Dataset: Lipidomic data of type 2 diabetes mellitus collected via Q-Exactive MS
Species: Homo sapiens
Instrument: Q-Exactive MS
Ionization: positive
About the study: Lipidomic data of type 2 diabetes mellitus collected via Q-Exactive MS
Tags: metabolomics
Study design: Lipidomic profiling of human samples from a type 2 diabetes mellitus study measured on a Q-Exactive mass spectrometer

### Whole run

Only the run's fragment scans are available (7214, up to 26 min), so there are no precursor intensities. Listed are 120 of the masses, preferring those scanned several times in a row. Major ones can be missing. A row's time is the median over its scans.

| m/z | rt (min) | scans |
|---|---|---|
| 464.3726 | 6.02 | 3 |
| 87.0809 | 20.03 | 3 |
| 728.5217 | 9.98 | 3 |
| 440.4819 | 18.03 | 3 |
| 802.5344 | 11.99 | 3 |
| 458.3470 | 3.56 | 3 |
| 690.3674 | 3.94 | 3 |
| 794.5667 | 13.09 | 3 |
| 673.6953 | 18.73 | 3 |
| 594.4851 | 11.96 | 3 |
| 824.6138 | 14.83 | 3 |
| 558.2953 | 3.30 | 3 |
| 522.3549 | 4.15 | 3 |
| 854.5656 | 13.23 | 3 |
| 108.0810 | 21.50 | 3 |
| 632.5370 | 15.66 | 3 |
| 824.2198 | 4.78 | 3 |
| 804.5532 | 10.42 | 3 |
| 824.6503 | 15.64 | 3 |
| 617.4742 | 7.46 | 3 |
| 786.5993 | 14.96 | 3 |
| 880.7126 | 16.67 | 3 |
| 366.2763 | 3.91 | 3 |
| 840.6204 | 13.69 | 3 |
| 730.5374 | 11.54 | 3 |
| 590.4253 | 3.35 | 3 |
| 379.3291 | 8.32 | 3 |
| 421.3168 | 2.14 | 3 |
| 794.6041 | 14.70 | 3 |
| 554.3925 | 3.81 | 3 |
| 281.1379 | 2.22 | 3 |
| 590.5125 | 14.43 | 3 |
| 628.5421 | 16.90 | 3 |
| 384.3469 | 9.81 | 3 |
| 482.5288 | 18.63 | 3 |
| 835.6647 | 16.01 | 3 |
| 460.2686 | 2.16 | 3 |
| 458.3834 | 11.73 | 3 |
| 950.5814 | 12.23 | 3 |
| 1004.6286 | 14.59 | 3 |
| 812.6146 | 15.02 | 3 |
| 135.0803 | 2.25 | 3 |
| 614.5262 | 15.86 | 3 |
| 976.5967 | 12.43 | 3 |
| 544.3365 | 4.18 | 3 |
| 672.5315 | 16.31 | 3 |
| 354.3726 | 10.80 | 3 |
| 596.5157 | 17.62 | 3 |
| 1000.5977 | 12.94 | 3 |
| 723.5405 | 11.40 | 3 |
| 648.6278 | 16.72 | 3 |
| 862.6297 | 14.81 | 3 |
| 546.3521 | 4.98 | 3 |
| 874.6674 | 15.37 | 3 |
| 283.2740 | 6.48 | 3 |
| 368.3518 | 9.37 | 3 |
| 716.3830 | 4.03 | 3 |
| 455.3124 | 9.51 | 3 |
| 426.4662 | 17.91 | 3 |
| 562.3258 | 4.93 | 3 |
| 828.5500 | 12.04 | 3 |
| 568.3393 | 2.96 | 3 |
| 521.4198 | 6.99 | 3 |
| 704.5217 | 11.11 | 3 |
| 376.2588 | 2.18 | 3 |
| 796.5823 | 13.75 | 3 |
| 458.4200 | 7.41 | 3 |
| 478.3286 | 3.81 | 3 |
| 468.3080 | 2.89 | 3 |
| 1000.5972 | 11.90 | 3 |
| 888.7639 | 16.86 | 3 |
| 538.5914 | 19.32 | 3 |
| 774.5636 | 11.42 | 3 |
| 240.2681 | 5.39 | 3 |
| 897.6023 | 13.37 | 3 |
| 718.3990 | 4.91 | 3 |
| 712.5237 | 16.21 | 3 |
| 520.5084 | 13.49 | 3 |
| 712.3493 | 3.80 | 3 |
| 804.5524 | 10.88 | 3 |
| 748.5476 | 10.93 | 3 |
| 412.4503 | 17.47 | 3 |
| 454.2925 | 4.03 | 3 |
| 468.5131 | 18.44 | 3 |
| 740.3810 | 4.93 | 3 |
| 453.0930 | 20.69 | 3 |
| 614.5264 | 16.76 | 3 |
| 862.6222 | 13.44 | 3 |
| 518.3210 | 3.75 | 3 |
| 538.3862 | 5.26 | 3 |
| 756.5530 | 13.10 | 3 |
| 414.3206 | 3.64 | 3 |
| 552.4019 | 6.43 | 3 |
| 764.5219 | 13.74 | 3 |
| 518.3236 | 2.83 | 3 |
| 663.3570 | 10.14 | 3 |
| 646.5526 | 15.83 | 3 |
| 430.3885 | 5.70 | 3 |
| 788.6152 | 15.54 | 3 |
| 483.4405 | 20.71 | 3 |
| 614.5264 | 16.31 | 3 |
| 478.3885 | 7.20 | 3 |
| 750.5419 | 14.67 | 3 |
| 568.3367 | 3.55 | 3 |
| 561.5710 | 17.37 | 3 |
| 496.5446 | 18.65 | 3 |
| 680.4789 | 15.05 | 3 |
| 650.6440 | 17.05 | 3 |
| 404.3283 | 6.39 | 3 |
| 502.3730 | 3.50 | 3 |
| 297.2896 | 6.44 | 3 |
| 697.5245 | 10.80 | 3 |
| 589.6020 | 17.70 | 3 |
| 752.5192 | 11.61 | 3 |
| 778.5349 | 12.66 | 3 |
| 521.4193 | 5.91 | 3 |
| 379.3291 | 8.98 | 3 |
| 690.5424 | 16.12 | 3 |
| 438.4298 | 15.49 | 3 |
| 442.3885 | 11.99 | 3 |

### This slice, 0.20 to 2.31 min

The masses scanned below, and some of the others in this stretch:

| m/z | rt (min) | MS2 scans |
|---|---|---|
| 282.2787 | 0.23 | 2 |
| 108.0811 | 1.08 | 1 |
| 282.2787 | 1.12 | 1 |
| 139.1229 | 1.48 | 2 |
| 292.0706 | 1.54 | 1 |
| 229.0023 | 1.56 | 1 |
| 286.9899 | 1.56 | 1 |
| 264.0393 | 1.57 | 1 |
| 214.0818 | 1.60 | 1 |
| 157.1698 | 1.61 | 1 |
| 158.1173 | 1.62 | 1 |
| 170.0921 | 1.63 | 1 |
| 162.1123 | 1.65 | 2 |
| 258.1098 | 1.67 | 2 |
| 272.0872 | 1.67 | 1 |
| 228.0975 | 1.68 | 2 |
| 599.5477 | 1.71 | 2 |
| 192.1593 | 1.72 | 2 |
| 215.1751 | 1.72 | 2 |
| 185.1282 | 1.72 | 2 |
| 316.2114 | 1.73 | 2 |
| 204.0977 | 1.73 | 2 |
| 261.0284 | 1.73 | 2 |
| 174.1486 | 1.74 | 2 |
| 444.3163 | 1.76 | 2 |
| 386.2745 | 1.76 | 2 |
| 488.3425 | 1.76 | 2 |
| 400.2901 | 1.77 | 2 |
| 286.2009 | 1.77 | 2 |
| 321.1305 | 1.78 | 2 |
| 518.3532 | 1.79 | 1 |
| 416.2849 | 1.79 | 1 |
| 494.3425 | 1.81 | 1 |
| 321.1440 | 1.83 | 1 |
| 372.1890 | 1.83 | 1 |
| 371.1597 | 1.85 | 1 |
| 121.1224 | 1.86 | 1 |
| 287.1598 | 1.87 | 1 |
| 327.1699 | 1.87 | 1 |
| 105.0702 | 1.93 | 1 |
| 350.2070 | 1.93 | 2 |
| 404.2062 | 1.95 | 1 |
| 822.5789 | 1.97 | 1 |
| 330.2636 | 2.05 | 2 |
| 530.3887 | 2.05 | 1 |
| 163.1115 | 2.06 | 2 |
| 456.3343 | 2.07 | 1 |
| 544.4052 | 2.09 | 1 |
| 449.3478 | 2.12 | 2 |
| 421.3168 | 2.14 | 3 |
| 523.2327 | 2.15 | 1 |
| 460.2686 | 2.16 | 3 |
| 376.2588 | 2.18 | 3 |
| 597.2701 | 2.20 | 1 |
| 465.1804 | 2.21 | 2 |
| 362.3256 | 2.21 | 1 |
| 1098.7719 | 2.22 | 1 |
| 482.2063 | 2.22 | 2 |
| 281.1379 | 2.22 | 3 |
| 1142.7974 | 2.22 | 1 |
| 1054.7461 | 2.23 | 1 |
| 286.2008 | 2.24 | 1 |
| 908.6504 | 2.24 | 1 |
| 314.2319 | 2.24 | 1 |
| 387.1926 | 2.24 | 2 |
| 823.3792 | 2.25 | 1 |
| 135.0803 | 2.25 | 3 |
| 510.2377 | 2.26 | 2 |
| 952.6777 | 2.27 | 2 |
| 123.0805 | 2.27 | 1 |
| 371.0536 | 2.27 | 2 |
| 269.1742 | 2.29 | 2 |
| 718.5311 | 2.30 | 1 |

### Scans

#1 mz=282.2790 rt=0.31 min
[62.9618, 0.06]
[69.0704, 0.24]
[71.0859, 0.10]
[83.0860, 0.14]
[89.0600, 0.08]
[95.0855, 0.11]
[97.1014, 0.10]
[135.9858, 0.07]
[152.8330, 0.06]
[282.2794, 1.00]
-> Ion formula C18H36NO+; adduct and structure open. Estimated probability 1.00.

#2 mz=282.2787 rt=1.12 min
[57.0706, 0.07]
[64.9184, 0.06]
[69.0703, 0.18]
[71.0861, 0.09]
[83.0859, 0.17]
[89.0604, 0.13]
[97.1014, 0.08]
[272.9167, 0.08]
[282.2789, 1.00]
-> Ion formula C18H36NO+; adduct and structure open. Estimated probability 1.00.

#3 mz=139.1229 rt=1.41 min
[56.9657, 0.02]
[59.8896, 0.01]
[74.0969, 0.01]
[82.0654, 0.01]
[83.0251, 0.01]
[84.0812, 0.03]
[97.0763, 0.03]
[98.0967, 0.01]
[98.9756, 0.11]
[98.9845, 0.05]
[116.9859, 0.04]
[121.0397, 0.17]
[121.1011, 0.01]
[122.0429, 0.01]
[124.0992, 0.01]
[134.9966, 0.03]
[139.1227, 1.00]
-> Best ion formula, uncertain: C8H15N2+. This scan alone may not settle the call.

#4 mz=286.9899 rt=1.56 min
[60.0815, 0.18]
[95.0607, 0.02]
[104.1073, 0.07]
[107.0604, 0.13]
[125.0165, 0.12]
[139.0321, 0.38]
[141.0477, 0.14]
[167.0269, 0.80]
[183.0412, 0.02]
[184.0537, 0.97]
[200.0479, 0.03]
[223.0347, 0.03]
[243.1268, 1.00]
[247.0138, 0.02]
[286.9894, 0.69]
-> Unknown.

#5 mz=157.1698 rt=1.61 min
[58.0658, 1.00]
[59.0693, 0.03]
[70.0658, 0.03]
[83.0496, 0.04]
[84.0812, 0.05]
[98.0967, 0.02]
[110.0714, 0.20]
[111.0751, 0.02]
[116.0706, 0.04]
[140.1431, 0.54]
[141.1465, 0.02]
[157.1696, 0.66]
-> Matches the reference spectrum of 4-Amino-2,2,6,6-tetramethylpyridine. Formula C9H20N2, ion [M+H]+, structure C1(C)(C)CC(N)CC(C)(C)N1.

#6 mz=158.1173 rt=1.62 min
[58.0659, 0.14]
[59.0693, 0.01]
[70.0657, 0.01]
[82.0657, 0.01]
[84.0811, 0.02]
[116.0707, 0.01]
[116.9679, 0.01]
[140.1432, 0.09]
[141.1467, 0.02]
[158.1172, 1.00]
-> Ion formula C8H16NO2+; adduct and structure open. Estimated probability 0.99.
Structure candidates, most likely first: methyl (2S)-1,1-dimethylpyrrolidin-1-ium-2-carboxylate, COC(=O)C1CCC[N+]1(C)C as [M]+: 21% | N-(3-hydroxypropyl)-3-methylbut-2-enamide, CC(C)=CC(=O)NCCCO as [M+H]+: 4% | N-(3-hydroxypropyl)-2-methylbut-2-enamide, CC=C(C)C(=O)NCCCO as [M+H]+: 4% | not listed: 71%

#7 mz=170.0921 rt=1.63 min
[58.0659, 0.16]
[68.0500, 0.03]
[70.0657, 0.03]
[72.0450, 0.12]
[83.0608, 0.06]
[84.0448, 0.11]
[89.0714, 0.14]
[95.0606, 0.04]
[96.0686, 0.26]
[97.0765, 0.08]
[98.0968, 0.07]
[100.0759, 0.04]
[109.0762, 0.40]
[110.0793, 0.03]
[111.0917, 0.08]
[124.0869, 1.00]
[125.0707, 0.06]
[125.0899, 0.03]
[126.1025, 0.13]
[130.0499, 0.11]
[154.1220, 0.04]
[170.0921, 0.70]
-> Level 3: C7H11N3O2 | [M+H]+ | 3-methylhistidine or isomer | Cn1cncc1CC(N)C(=O)O The isomer 1-Methyl-L-histidine (Cn1cnc(CC(N)C(=O)O)c1) fits about as well. (Organic acids and derivatives > Carboxylic acids and derivatives)

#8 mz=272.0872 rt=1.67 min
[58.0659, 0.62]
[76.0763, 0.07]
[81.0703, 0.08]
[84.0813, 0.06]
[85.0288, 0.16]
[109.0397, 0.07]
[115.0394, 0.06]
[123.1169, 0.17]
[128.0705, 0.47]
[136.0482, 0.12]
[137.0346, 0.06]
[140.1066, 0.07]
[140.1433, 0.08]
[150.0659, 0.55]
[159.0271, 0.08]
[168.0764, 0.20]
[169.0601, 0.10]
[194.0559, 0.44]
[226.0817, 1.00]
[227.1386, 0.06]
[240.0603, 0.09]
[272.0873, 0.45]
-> Ion C10H14N3O6+, likely [M+H]+ of C10H13N3O6; structure open. Estimated probability 0.92. Class: Carboxylic acids and derivatives.
Structure candidates for C10H13N3O6 [M+H]+, most likely first: O=C(O)CC(NC(Cc1cnc[nH]1)C(=O)O)C(=O)O: 24% | not listed: 76%

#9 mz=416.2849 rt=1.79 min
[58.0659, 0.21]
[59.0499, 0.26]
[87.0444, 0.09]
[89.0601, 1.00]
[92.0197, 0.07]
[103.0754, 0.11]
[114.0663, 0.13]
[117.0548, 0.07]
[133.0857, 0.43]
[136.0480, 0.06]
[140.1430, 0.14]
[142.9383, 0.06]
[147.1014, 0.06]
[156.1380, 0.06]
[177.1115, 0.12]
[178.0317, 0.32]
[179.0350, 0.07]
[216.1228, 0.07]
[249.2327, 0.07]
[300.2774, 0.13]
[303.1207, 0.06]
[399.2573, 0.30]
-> Best ion formula, uncertain: C18H42NO9+. Estimated probability 0.69.

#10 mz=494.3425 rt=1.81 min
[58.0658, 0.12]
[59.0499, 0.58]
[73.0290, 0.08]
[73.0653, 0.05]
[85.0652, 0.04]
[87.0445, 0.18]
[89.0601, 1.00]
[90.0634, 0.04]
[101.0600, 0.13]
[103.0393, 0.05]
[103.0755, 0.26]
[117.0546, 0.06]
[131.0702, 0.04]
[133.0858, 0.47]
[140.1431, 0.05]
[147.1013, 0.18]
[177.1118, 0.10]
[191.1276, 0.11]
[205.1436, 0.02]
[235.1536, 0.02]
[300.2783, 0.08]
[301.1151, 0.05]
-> By mass alone: 133.0858 C6H13O3+, 103.0755 C5H11O2+, 101.0600 C5H9O2+, 89.0601 C4H9O2+, 87.0445 C4H7O2+.

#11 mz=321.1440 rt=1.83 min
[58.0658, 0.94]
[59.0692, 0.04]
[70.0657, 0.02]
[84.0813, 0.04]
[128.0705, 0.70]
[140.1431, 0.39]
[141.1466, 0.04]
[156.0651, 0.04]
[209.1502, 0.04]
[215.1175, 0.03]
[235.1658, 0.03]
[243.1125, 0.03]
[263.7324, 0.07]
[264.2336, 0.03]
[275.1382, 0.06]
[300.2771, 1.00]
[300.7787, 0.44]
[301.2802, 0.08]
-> By mass alone: 140.1431 C9H18N+, 128.0705 C6H10NO2+.

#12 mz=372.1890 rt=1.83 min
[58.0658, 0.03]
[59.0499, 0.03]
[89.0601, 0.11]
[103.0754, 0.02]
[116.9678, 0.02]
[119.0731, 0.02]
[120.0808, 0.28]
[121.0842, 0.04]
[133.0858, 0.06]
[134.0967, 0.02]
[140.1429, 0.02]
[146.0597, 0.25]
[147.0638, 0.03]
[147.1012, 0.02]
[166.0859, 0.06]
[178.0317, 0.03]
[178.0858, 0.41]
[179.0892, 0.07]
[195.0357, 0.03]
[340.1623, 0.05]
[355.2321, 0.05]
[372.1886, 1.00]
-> Ion formula C18H27N3NaO4+; adduct and structure open. This ion alone may not settle the call. Estimated probability 0.92.

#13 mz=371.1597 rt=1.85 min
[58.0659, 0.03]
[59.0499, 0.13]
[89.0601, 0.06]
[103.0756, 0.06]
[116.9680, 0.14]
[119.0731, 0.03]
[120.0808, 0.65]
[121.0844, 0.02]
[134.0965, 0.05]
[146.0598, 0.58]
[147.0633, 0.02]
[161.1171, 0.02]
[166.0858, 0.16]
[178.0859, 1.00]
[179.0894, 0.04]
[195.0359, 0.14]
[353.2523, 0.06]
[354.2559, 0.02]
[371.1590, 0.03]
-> [M+H]+ of C20H22N2O5; probably COC(=O)NC(Cc1ccccc1)C(=O)NC(Cc1ccccc1)C(=O)O or a near isomer. Estimated probability 0.76. Class: Carboxylic acids and derivatives.

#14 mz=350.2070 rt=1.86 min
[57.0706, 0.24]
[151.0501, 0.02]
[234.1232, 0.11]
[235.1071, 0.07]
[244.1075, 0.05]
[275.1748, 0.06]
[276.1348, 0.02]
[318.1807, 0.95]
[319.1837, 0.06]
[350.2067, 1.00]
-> Ion C18H28N3O4+, likely [M+H]+ of C18H27N3O4; structure open. Estimated probability 0.85.
Structure candidates for C18H27N3O4 [M+H]+, most likely first: COC(=O)Nc1cc(NC(=O)C(C)(C)C)cc(NC(=O)C(C)(C)C)c1 (in silico): 10% | not listed: 90%

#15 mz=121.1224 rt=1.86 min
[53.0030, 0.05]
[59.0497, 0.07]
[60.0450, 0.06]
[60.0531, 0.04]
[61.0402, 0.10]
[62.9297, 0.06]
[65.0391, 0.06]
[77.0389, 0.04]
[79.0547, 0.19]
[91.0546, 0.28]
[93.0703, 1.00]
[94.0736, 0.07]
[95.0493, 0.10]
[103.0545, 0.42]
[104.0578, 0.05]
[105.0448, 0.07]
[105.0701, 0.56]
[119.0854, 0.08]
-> No annotation.

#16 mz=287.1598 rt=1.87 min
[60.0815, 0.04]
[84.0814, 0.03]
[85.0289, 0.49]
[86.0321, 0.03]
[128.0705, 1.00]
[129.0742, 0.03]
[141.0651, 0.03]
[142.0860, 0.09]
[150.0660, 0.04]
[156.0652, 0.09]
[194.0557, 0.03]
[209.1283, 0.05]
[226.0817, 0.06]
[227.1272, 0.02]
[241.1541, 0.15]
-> Ion C13H23N2O5+, likely [M+H]+ of C13H22N2O5; structure open. Estimated probability 0.84. Class: Carboxylic acids and derivatives.

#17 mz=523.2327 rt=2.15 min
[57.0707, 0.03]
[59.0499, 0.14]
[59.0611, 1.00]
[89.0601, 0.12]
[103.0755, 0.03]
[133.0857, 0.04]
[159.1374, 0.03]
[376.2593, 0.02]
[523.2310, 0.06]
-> Best ion formula, uncertain: C22H41N2O8P2+. This ion alone may not settle the call. Estimated probability 0.68.

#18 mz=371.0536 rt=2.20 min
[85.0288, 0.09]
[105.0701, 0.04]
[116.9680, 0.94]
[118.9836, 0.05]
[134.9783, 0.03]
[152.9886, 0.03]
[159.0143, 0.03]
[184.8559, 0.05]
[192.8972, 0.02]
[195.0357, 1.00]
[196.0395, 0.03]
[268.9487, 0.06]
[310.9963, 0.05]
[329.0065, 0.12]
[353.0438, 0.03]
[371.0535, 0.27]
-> Likely metal adduct ion. Estimated probability 0.78.

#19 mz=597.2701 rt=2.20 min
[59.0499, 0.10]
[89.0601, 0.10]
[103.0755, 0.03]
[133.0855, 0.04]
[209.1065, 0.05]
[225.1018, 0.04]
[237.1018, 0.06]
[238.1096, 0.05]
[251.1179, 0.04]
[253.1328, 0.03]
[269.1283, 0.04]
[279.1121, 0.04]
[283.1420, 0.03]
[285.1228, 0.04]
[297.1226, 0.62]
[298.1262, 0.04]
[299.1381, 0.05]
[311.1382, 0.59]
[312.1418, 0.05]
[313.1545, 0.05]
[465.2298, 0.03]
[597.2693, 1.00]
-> Best ion formula, uncertain: C34H37N4O6+.

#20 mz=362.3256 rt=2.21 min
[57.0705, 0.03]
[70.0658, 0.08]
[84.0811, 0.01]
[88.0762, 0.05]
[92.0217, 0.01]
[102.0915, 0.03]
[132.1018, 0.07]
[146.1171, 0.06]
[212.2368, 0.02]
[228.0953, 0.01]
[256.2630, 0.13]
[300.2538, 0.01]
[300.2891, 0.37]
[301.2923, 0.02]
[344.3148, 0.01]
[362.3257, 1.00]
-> Ion formula C20H44NO4+; adduct and structure open. Estimated probability 1.00. Class: Organonitrogen compounds.

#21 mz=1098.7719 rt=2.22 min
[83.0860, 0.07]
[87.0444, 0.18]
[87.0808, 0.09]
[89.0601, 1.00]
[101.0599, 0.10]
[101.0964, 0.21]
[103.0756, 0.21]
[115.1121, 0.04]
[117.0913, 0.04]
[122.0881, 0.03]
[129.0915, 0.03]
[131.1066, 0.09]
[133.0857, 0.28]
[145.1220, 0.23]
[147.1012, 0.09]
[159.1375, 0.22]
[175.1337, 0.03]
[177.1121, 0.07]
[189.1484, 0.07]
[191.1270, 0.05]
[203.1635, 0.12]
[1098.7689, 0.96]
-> Best ion formula, uncertain: C53H112NO21+. Estimated probability 0.56.

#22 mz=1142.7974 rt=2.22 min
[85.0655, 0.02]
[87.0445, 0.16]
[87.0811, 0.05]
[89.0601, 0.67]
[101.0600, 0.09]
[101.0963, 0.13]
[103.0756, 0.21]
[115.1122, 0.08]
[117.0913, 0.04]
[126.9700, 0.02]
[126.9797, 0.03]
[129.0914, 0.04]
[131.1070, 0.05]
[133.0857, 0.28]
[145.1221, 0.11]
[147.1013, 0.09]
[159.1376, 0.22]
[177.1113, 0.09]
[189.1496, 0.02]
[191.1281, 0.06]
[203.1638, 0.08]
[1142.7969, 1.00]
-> By mass alone: 133.0857 C6H13O3+, 103.0756 C5H11O2+, 101.0963 C6H13O+, 89.0601 C4H9O2+, 87.0445 C4H7O2+.

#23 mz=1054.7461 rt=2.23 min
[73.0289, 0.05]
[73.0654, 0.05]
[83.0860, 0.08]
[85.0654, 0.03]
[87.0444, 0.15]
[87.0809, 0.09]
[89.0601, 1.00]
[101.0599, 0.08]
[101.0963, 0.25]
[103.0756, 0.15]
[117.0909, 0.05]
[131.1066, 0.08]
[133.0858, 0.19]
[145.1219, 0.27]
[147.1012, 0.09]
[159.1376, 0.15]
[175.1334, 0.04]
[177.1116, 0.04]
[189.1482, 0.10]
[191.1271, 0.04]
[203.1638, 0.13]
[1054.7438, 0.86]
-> By mass alone: 133.0858 C6H13O3+, 103.0756 C5H11O2+, 101.0963 C6H13O+, 89.0601 C4H9O2+, 87.0444 C4H7O2+.

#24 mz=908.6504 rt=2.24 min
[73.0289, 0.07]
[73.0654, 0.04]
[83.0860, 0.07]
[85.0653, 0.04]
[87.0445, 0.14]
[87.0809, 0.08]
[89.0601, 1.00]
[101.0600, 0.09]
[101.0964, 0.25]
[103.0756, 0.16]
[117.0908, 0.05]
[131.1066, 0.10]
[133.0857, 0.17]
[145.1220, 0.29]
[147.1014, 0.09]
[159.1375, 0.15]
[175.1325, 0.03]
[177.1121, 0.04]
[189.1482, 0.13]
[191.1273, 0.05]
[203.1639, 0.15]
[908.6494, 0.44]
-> By mass alone: 131.1066 C7H15O2+, 103.0756 C5H11O2+, 101.0964 C6H13O+, 89.0601 C4H9O2+, 87.0445 C4H7O2+.

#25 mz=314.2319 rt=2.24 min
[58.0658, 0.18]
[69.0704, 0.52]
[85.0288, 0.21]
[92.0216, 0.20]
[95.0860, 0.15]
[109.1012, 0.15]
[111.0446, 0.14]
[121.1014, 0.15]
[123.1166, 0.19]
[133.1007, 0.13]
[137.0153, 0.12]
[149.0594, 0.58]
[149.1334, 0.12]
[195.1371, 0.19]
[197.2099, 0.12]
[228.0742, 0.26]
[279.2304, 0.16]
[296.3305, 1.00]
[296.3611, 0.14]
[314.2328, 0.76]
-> Best ion formula, uncertain: C17H32NO4+. This scan alone may not settle the call. Estimated probability 0.85.

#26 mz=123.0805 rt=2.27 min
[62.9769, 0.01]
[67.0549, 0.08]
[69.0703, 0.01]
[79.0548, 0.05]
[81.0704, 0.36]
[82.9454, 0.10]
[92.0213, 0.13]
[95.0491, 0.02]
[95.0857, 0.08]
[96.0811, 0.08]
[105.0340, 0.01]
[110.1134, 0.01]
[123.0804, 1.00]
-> Ion C8H11O+, likely [M+H]+ of C8H10O; structure open. Estimated probability 0.96.

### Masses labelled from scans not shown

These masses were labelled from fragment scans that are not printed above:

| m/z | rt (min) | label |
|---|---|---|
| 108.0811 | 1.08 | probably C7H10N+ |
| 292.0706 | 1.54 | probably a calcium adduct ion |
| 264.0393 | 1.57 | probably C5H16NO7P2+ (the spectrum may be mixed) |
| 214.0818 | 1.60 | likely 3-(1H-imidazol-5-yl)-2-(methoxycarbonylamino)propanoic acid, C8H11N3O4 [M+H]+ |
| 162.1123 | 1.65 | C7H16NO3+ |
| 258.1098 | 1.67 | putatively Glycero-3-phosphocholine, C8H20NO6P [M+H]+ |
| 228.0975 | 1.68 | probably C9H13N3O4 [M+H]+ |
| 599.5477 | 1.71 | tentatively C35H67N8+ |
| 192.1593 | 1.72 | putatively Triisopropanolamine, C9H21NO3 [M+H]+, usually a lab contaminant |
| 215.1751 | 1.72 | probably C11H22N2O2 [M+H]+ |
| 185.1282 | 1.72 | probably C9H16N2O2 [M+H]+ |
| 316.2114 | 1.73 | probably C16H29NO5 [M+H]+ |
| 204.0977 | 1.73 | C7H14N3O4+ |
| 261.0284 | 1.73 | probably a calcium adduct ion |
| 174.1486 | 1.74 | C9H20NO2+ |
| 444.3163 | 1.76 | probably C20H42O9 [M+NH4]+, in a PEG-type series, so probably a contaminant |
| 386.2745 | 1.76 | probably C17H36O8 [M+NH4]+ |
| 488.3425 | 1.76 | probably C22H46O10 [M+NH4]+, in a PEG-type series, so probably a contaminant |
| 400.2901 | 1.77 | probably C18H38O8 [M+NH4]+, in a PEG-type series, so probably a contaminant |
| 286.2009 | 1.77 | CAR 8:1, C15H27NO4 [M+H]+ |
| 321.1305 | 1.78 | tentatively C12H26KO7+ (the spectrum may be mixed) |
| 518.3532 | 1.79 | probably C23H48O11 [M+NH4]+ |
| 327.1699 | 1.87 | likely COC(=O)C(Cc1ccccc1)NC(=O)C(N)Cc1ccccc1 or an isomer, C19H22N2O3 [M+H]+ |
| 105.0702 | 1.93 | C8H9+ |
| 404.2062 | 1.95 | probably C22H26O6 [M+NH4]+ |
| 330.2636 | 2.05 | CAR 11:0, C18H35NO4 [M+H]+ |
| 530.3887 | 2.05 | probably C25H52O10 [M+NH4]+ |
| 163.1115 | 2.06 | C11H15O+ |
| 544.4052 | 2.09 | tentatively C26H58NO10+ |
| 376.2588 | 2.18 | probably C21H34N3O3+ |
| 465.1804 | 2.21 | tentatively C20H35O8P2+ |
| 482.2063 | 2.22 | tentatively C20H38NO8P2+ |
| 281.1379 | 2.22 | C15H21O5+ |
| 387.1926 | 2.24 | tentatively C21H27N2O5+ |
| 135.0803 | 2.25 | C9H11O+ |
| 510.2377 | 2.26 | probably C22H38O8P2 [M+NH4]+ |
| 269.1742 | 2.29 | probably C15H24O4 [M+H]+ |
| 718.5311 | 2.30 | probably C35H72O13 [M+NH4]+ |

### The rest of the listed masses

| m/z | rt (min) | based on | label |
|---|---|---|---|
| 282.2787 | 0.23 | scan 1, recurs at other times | C18H36NO+ (perhaps background, or a peak's tail) |
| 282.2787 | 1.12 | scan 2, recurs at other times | C18H36NO+ (perhaps background, or a peak's tail) |
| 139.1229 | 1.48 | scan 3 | tentatively C8H15N2+ |
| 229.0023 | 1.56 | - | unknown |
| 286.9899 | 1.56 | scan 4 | unknown |
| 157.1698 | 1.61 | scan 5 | putatively 4-Amino-2,2,6,6-tetramethylpyridine, C9H20N2 [M+H]+, usually a lab contaminant |
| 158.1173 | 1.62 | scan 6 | C8H16NO2+ |
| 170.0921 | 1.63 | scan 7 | tentatively 3-methylhistidine or an isomer, C7H11N3O2 [M+H]+ |
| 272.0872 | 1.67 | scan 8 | probably C10H13N3O6 [M+H]+ |
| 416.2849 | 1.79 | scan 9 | tentatively C18H42NO9+ |
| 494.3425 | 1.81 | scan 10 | unknown |
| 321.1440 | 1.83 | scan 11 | unknown |
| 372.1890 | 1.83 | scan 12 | probably C18H27N3NaO4+ |
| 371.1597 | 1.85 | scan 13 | likely COC(=O)NC(Cc1ccccc1)C(=O)NC(Cc1ccccc1)C(=O)O or an isomer, C20H22N2O5 [M+H]+ |
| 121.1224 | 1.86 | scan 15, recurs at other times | unknown (perhaps background, or a peak's tail) |
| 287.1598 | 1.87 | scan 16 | probably C13H22N2O5 [M+H]+ |
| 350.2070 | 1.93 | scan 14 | probably C18H27N3O4 [M+H]+ |
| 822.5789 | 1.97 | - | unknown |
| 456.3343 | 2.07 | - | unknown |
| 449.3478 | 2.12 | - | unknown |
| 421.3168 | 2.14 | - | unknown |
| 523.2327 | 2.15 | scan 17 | tentatively C22H41N2O8P2+ |
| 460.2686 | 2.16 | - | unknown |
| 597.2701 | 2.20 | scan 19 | tentatively C34H37N4O6+ |
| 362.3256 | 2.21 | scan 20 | C20H44NO4+ |
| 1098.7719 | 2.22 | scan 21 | tentatively C53H112NO21+ |
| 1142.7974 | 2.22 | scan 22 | unknown |
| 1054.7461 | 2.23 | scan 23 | unknown |
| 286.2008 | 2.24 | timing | probably [M+NH4]+ of the molecule that gives 269.1742 (C15H24O4) |
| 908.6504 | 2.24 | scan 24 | unknown |
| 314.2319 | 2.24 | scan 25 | tentatively C17H32NO4+ |
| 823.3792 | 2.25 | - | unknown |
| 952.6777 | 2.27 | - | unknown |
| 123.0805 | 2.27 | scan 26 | probably C8H10O [M+H]+ |
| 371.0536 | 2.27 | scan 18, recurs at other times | probably a metal adduct ion (perhaps background, or a peak's tail) |

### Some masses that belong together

- At 2.29 min, 2 masses probably come from one molecule, C15H24O4: 269.1742 [M+H]+ and 286.2008 [M+NH4]+.